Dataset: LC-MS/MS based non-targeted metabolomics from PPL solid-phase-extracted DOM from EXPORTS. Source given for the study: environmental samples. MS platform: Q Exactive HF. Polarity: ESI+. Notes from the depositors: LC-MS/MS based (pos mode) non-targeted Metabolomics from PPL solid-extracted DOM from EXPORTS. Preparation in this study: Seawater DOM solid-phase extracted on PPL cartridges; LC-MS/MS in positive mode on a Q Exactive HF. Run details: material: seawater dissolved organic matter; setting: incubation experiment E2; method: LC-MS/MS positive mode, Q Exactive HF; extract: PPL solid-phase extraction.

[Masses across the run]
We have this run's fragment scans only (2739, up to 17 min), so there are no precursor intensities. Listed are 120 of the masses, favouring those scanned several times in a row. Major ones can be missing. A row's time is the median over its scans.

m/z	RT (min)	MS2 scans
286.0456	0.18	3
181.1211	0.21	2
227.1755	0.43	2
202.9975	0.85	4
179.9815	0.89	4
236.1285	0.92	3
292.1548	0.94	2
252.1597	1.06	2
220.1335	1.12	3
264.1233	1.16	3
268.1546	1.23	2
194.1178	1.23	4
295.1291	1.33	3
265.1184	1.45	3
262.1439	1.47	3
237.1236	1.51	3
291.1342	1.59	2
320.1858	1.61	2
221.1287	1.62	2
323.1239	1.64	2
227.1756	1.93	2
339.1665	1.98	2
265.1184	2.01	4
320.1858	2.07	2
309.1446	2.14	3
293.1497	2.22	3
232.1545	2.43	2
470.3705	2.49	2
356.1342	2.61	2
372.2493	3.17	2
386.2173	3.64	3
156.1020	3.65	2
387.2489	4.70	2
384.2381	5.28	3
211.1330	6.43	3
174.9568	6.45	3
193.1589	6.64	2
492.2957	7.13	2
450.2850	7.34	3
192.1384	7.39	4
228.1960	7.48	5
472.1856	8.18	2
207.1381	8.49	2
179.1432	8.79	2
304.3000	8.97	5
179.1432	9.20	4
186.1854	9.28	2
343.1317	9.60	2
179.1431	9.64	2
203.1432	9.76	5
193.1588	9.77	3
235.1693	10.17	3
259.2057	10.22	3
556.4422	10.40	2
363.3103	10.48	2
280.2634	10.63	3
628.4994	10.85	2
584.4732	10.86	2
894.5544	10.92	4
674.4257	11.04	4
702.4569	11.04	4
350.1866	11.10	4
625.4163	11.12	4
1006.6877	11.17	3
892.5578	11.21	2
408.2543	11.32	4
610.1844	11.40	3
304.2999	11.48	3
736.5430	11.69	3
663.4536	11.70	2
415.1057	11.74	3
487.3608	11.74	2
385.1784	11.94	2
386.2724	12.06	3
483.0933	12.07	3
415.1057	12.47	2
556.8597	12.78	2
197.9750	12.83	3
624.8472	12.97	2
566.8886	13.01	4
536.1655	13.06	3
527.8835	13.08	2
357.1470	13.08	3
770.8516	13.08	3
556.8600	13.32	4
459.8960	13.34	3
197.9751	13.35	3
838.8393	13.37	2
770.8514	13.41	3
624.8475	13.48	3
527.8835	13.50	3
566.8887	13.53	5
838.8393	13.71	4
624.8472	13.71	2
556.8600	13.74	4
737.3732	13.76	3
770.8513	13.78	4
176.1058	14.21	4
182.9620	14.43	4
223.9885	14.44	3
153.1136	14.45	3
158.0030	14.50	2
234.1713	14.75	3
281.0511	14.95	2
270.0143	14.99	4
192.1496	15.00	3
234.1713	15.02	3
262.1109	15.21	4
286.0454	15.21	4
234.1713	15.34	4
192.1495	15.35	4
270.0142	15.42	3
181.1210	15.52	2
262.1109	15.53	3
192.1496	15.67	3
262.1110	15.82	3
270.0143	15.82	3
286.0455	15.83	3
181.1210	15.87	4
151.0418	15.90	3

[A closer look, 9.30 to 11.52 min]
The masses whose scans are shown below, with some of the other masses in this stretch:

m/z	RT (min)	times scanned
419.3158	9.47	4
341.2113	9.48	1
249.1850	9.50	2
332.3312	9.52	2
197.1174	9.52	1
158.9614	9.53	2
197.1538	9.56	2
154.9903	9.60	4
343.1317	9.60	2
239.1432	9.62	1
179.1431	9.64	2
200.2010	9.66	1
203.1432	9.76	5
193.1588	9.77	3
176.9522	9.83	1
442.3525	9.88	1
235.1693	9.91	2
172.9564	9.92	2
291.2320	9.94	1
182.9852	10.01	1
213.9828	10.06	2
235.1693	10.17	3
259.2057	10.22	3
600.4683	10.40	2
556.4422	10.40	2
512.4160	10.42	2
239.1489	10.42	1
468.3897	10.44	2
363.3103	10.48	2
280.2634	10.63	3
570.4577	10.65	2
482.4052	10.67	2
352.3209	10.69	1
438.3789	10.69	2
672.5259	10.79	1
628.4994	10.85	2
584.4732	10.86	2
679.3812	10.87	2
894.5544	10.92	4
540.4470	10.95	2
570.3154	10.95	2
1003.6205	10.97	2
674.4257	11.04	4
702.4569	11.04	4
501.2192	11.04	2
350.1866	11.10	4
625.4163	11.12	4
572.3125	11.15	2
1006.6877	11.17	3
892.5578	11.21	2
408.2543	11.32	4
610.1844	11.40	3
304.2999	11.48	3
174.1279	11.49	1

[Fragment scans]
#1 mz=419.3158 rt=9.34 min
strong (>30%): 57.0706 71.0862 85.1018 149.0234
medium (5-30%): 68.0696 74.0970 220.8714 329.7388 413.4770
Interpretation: Likely formula C26H42O4 ([M+H]+, ion C26H43O4+).
Peak formulas, by exact mass:
  57.0706 C4H9+
  71.0862 C5H11+
  85.1018 C6H13+
  149.0234 C8H5O3+

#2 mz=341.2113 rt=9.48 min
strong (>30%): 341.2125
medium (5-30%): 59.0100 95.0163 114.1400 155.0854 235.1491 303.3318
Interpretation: Best ion formula, uncertain: C22H29O3+.
Peak formulas, by exact mass:
  155.0854 C12H11+
  235.1491 C18H19+
  341.2125 C22H29O3+ precursor

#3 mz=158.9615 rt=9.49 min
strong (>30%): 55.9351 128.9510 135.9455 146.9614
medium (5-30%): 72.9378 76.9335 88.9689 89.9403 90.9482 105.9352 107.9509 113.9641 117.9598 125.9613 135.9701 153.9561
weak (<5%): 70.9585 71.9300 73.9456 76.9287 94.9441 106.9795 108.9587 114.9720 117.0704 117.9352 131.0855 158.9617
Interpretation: Reads as salt cluster ion.

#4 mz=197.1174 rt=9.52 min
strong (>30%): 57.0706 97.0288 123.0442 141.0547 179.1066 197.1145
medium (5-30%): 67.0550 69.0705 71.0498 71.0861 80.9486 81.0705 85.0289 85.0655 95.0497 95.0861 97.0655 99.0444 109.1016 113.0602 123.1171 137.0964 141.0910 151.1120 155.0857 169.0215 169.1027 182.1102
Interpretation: Likely formula C11H16O3 ([M+H]+, ion C11H17O3+).
Peak formulas, by exact mass:
  57.0706 C4H9+
  67.0550 C5H7+
  69.0705 C5H9+
  71.0498 C4H7O+
  71.0861 C5H11+
  81.0705 C6H9+
  85.0289 C4H5O2+
  85.0655 C5H9O+
  95.0497 C6H7O+
  95.0861 C7H11+
  97.0288 C5H5O2+
  97.0655 C6H9O+
  99.0444 C5H7O2+ (loss of C6H10O)
  109.1016 C8H13+ (loss of C3H4O3)
  113.0602 C6H9O2+ (loss of C5H8O)
  123.0442 C7H7O2+ (loss of C4H10O)
  123.1171 C9H15+ (loss of C2H2O3)
  137.0964 C9H13O+ (loss of C2H4O2)
  141.0547 C7H9O3+ (loss of C4H8)
  141.0910 C8H13O2+ (loss of C3H4O)
  151.1120 C10H15O+ (loss of CH2O2)
  179.1066 C11H15O2+ (loss of H2O)

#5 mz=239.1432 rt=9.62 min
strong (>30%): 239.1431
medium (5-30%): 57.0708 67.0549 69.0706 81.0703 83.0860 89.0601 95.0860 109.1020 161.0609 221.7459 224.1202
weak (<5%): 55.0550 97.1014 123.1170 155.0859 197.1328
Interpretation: Ion formula C17H19O+; adduct and structure open.
Peak formulas, by exact mass:
  55.0550 C4H7+
  57.0708 C4H9+
  67.0549 C5H7+
  69.0706 C5H9+
  81.0703 C6H9+
  83.0860 C6H11+
  95.0860 C7H11+
  97.1014 C7H13+
  109.1020 C8H13+
  123.1170 C9H15+
  155.0859 C12H11+ (loss of C5H8O)
  197.1328 C15H17+ (loss of C2H2O)
  224.1202 C16H16O+•
  239.1431 C17H19O+ precursor

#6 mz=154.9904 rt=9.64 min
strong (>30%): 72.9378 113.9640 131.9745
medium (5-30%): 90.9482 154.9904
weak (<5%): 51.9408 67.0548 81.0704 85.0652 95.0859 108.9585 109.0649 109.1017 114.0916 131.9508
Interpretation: Reads as inorganic or metal-containing ion.

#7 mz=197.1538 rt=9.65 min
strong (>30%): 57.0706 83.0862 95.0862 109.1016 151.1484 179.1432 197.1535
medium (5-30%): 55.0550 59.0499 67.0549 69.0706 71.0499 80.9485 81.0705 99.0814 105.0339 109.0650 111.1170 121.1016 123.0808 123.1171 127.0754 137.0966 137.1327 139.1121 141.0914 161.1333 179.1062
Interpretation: Likely formula C12H20O2 ([M+H]+, ion C12H21O2+).
Peak formulas, by exact mass:
  55.0550 C4H7+
  57.0706 C4H9+
  59.0499 C3H7O+
  67.0549 C5H7+
  69.0706 C5H9+
  71.0499 C4H7O+
  81.0705 C6H9+
  83.0862 C6H11+
  95.0862 C7H11+
  99.0814 C6H11O+ (loss of C6H10O)
  109.0650 C7H9O+ (loss of C5H12O)
  109.1016 C8H13+ (loss of C4H8O2)
  111.1170 C8H15+ (loss of C4H6O2)
  121.1016 C9H13+ (loss of C3H8O2)
  123.0808 C8H11O+ (loss of C4H10O)
  123.1171 C9H15+ (loss of C3H6O2)
  127.0754 C7H11O2+ (loss of C5H10)
  137.0966 C9H13O+ (loss of C3H8O)
  137.1327 C10H17+ (loss of C2H4O2)
  139.1121 C9H15O+ (loss of C3H6O)
  141.0914 C8H13O2+ (loss of C4H8)
  151.1484 C11H19+ (loss of CH2O2)
  161.1333 C12H17+ (loss of 2 H2O)
  179.1432 C12H19O+ (loss of H2O)
  197.1535 C12H21O2+ precursor

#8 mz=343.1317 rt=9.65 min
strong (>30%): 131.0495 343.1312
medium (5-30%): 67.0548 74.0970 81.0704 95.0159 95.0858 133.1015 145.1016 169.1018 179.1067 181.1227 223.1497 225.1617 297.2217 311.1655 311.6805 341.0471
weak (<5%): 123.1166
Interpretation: Formula candidates: C15H23N2O5S+ 0.32. Fragments with one fitting formula: 169.1018 C13H13+, 145.1016 C11H13+, 133.1015 C10H13+, 95.0858 C7H11+, 81.0704 C6H9+, 74.0970 C4H12N+, 67.0548 C5H7+.

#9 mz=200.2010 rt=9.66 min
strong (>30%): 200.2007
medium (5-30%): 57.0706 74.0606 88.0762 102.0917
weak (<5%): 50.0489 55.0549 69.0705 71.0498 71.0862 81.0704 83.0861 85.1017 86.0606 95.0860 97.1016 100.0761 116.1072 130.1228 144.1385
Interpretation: [M+H]+ of C12H25NO; probably Dodecanamide, CCCCCCCCCCCC(N)=O or a near isomer.
Peak formulas, by exact mass:
  57.0706 C4H9+
  69.0705 C5H9+
  71.0498 C4H7O+
  71.0862 C5H11+
  74.0606 C3H8NO+
  83.0861 C6H11+
  85.1017 C6H13+
  88.0762 C4H10NO+
  100.0761 C5H10NO+
  102.0917 C5H12NO+ (loss of C7H14)
  116.1072 C6H14NO+ (loss of C6H12)
  130.1228 C7H16NO+ (loss of C5H10)
  200.2007 C12H26NO+ precursor

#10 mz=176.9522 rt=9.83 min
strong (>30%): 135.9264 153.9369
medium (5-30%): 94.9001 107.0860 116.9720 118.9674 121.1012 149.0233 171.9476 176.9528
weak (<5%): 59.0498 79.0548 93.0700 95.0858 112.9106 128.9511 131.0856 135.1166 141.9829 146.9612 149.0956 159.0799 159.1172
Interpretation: Reads as inorganic or metal-containing ion.

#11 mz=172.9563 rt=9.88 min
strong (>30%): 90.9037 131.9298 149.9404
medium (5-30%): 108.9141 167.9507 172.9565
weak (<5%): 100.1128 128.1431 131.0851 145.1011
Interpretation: Reads as inorganic or metal-containing ion.

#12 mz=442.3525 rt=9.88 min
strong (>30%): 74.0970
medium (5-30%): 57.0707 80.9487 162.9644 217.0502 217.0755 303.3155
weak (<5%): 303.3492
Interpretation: Best ion formula, uncertain: C25H48NO5+. A better scan would help confirm this.
Peak formulas, by exact mass:
  57.0707 C4H9+
  74.0970 C4H12N+

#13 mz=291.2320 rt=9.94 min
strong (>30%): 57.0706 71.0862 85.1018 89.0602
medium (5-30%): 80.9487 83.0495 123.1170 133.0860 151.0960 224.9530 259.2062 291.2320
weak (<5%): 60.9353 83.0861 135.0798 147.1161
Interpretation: Ion formula C19H31O2+; adduct and structure open.
Peak formulas, by exact mass:
  57.0706 C4H9+
  71.0862 C5H11+
  83.0495 C5H7O+
  83.0861 C6H11+
  85.1018 C6H13+
  123.1170 C9H15+
  259.2062 C18H27O+ (loss of CH4O)
  291.2320 C19H31O2+ precursor

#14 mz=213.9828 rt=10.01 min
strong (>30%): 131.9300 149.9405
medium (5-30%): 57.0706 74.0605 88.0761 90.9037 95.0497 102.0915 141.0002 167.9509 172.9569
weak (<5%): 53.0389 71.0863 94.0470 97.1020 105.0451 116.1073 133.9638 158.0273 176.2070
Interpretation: Unknown.

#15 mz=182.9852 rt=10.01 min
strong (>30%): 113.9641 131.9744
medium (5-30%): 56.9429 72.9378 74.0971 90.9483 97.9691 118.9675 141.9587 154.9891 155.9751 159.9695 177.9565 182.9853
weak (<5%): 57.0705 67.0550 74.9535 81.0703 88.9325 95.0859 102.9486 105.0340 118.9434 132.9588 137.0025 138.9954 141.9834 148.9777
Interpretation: Reads as inorganic or metal-containing ion.

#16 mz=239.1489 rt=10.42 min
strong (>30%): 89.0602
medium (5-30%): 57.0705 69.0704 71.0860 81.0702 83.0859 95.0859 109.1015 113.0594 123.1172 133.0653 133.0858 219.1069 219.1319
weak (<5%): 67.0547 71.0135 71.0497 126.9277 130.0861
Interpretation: Ion formula C10H23O6+; adduct and structure open. Class: Organooxygen compounds. Possibly formed in the source.
Peak formulas, by exact mass:
  57.0705 C4H9+
  69.0704 C5H9+
  71.0860 C5H11+
  81.0702 C6H9+
  83.0859 C6H11+
  89.0602 C4H9O2+
  95.0859 C7H11+
  109.1015 C8H13+
  113.0594 C6H9O2+
  123.1172 C9H15+
  133.0858 C6H13O3+

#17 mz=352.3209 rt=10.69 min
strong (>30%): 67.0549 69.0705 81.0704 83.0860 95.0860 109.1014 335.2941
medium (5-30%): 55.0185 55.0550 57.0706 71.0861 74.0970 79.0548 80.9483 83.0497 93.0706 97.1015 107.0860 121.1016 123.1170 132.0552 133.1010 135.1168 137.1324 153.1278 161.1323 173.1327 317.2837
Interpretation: Ion formula C22H42NO2+; adduct and structure open. Class: Fatty Acyls.
Peak formulas, by exact mass:
  55.0185 C3H3O+
  55.0550 C4H7+
  57.0706 C4H9+
  67.0549 C5H7+
  69.0705 C5H9+
  71.0861 C5H11+
  79.0548 C6H7+
  81.0704 C6H9+
  83.0497 C5H7O+
  83.0860 C6H11+
  93.0706 C7H9+
  95.0860 C7H11+
  97.1015 C7H13+
  107.0860 C8H11+
  109.1014 C8H13+
  121.1016 C9H13+
  123.1170 C9H15+
  133.1010 C10H13+
  135.1168 C10H15+
  137.1324 C10H17+
  153.1278 C10H17O+
  161.1323 C12H17+
  173.1327 C13H17+

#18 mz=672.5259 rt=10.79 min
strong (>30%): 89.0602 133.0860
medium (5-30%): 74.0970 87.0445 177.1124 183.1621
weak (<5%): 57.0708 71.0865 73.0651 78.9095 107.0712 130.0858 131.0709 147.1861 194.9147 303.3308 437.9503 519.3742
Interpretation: Ion formula C34H74NO11+; adduct and structure open.
Peak formulas, by exact mass:
  87.0445 C4H7O2+
  89.0602 C4H9O2+
  133.0860 C6H13O3+
  177.1124 C8H17O4+

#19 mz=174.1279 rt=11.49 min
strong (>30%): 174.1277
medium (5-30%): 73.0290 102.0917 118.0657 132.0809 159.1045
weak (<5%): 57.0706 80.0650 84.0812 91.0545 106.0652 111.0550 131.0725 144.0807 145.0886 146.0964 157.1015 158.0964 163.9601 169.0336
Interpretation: Likely 2,2,4-Trimethyl-1,2-dihydroquinoline, CC1=CC(C)(C)Nc2ccccc21 (C12H15N, [M+H]+). Class: Quinolines and derivatives.
Peak formulas, by exact mass:
  57.0706 C4H9+
  84.0812 C5H10N+ (loss of C7H6)
  91.0545 C7H7+ (loss of C5H9N)
  106.0652 C7H8N+ (loss of C5H8)
  118.0657 C8H8N+ (loss of C4H8)
  132.0809 C9H10N+ (loss of C3H6)
  144.0807 C10H10N+ (loss of C2H6)
  145.0886 C10H11N+•
  146.0964 C10H12N+ (loss of C2H4)
  157.1015 C12H13+ (loss of NH3)
  158.0964 C11H12N+ (loss of CH4)
  159.1045 C11H13N+•
  174.1277 C12H16N+ precursor
Possible structures for C12H15N [M+H]+ (probability):
  2,2,4-Trimethyl-1,2-dihydroquinoline, CC1=CC(C)(C)Nc2ccccc21, p=0.76
  none of these, p=0.24

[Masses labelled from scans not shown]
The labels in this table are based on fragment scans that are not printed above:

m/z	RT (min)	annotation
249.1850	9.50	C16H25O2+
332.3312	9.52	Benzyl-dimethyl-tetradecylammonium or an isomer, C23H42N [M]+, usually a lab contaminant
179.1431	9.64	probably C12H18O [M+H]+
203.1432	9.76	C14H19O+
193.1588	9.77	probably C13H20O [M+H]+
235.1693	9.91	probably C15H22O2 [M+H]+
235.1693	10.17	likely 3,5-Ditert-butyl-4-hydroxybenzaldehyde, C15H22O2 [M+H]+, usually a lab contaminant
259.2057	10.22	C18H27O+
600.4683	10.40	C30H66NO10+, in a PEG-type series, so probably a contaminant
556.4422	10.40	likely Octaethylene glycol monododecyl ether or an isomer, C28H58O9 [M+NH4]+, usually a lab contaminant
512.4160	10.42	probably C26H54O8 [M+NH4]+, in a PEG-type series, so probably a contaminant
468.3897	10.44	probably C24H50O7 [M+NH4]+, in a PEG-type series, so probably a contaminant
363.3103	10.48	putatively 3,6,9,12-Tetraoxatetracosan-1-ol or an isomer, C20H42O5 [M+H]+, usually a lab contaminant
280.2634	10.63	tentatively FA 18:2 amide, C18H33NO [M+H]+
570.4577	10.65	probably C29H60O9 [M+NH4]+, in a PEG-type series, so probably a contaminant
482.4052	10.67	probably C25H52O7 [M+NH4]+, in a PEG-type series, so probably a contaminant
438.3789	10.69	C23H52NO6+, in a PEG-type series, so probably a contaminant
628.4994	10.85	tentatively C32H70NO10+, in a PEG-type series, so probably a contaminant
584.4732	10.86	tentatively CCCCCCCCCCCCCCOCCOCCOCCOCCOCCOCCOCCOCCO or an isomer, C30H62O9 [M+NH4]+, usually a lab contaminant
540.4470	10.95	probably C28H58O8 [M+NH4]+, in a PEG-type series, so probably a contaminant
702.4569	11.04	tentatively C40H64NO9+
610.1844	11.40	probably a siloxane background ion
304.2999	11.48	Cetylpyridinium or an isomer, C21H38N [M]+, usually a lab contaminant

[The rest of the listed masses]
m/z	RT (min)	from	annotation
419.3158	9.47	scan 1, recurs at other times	probably C26H42O4 [M+H]+ (perhaps background, or a peak's tail)
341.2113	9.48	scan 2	tentatively C22H29O3+
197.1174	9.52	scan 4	probably C11H16O3 [M+H]+
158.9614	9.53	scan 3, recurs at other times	probably a salt cluster ion (perhaps background, or a peak's tail)
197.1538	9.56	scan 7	probably C12H20O2 [M+H]+
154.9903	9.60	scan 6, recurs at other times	probably an inorganic or metal-containing ion (perhaps background, or a peak's tail)
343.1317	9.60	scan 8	unassigned
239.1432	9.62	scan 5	C17H19O+
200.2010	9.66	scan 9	likely Dodecanamide or an isomer, C12H25NO [M+H]+, usually a lab contaminant
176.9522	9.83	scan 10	probably an inorganic or metal-containing ion
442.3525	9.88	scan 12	tentatively C25H48NO5+
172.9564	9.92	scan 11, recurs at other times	probably an inorganic or metal-containing ion (perhaps background, or a peak's tail)
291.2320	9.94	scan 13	C19H31O2+
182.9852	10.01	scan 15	probably an inorganic or metal-containing ion
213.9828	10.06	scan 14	unassigned
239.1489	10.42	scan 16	C10H23O6+
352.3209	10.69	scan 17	C22H42NO2+
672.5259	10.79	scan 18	C34H74NO11+, in a PEG-type series, so probably a contaminant
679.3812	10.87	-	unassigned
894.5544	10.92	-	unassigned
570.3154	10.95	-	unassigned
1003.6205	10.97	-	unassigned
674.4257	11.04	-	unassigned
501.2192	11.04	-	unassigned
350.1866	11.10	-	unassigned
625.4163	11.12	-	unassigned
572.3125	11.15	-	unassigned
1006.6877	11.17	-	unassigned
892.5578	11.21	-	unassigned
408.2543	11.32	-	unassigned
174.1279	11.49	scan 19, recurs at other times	likely 2,2,4-Trimethyl-1,2-dihydroquinoline, C12H15N [M+H]+, usually a lab contaminant (perhaps background, or a peak's tail)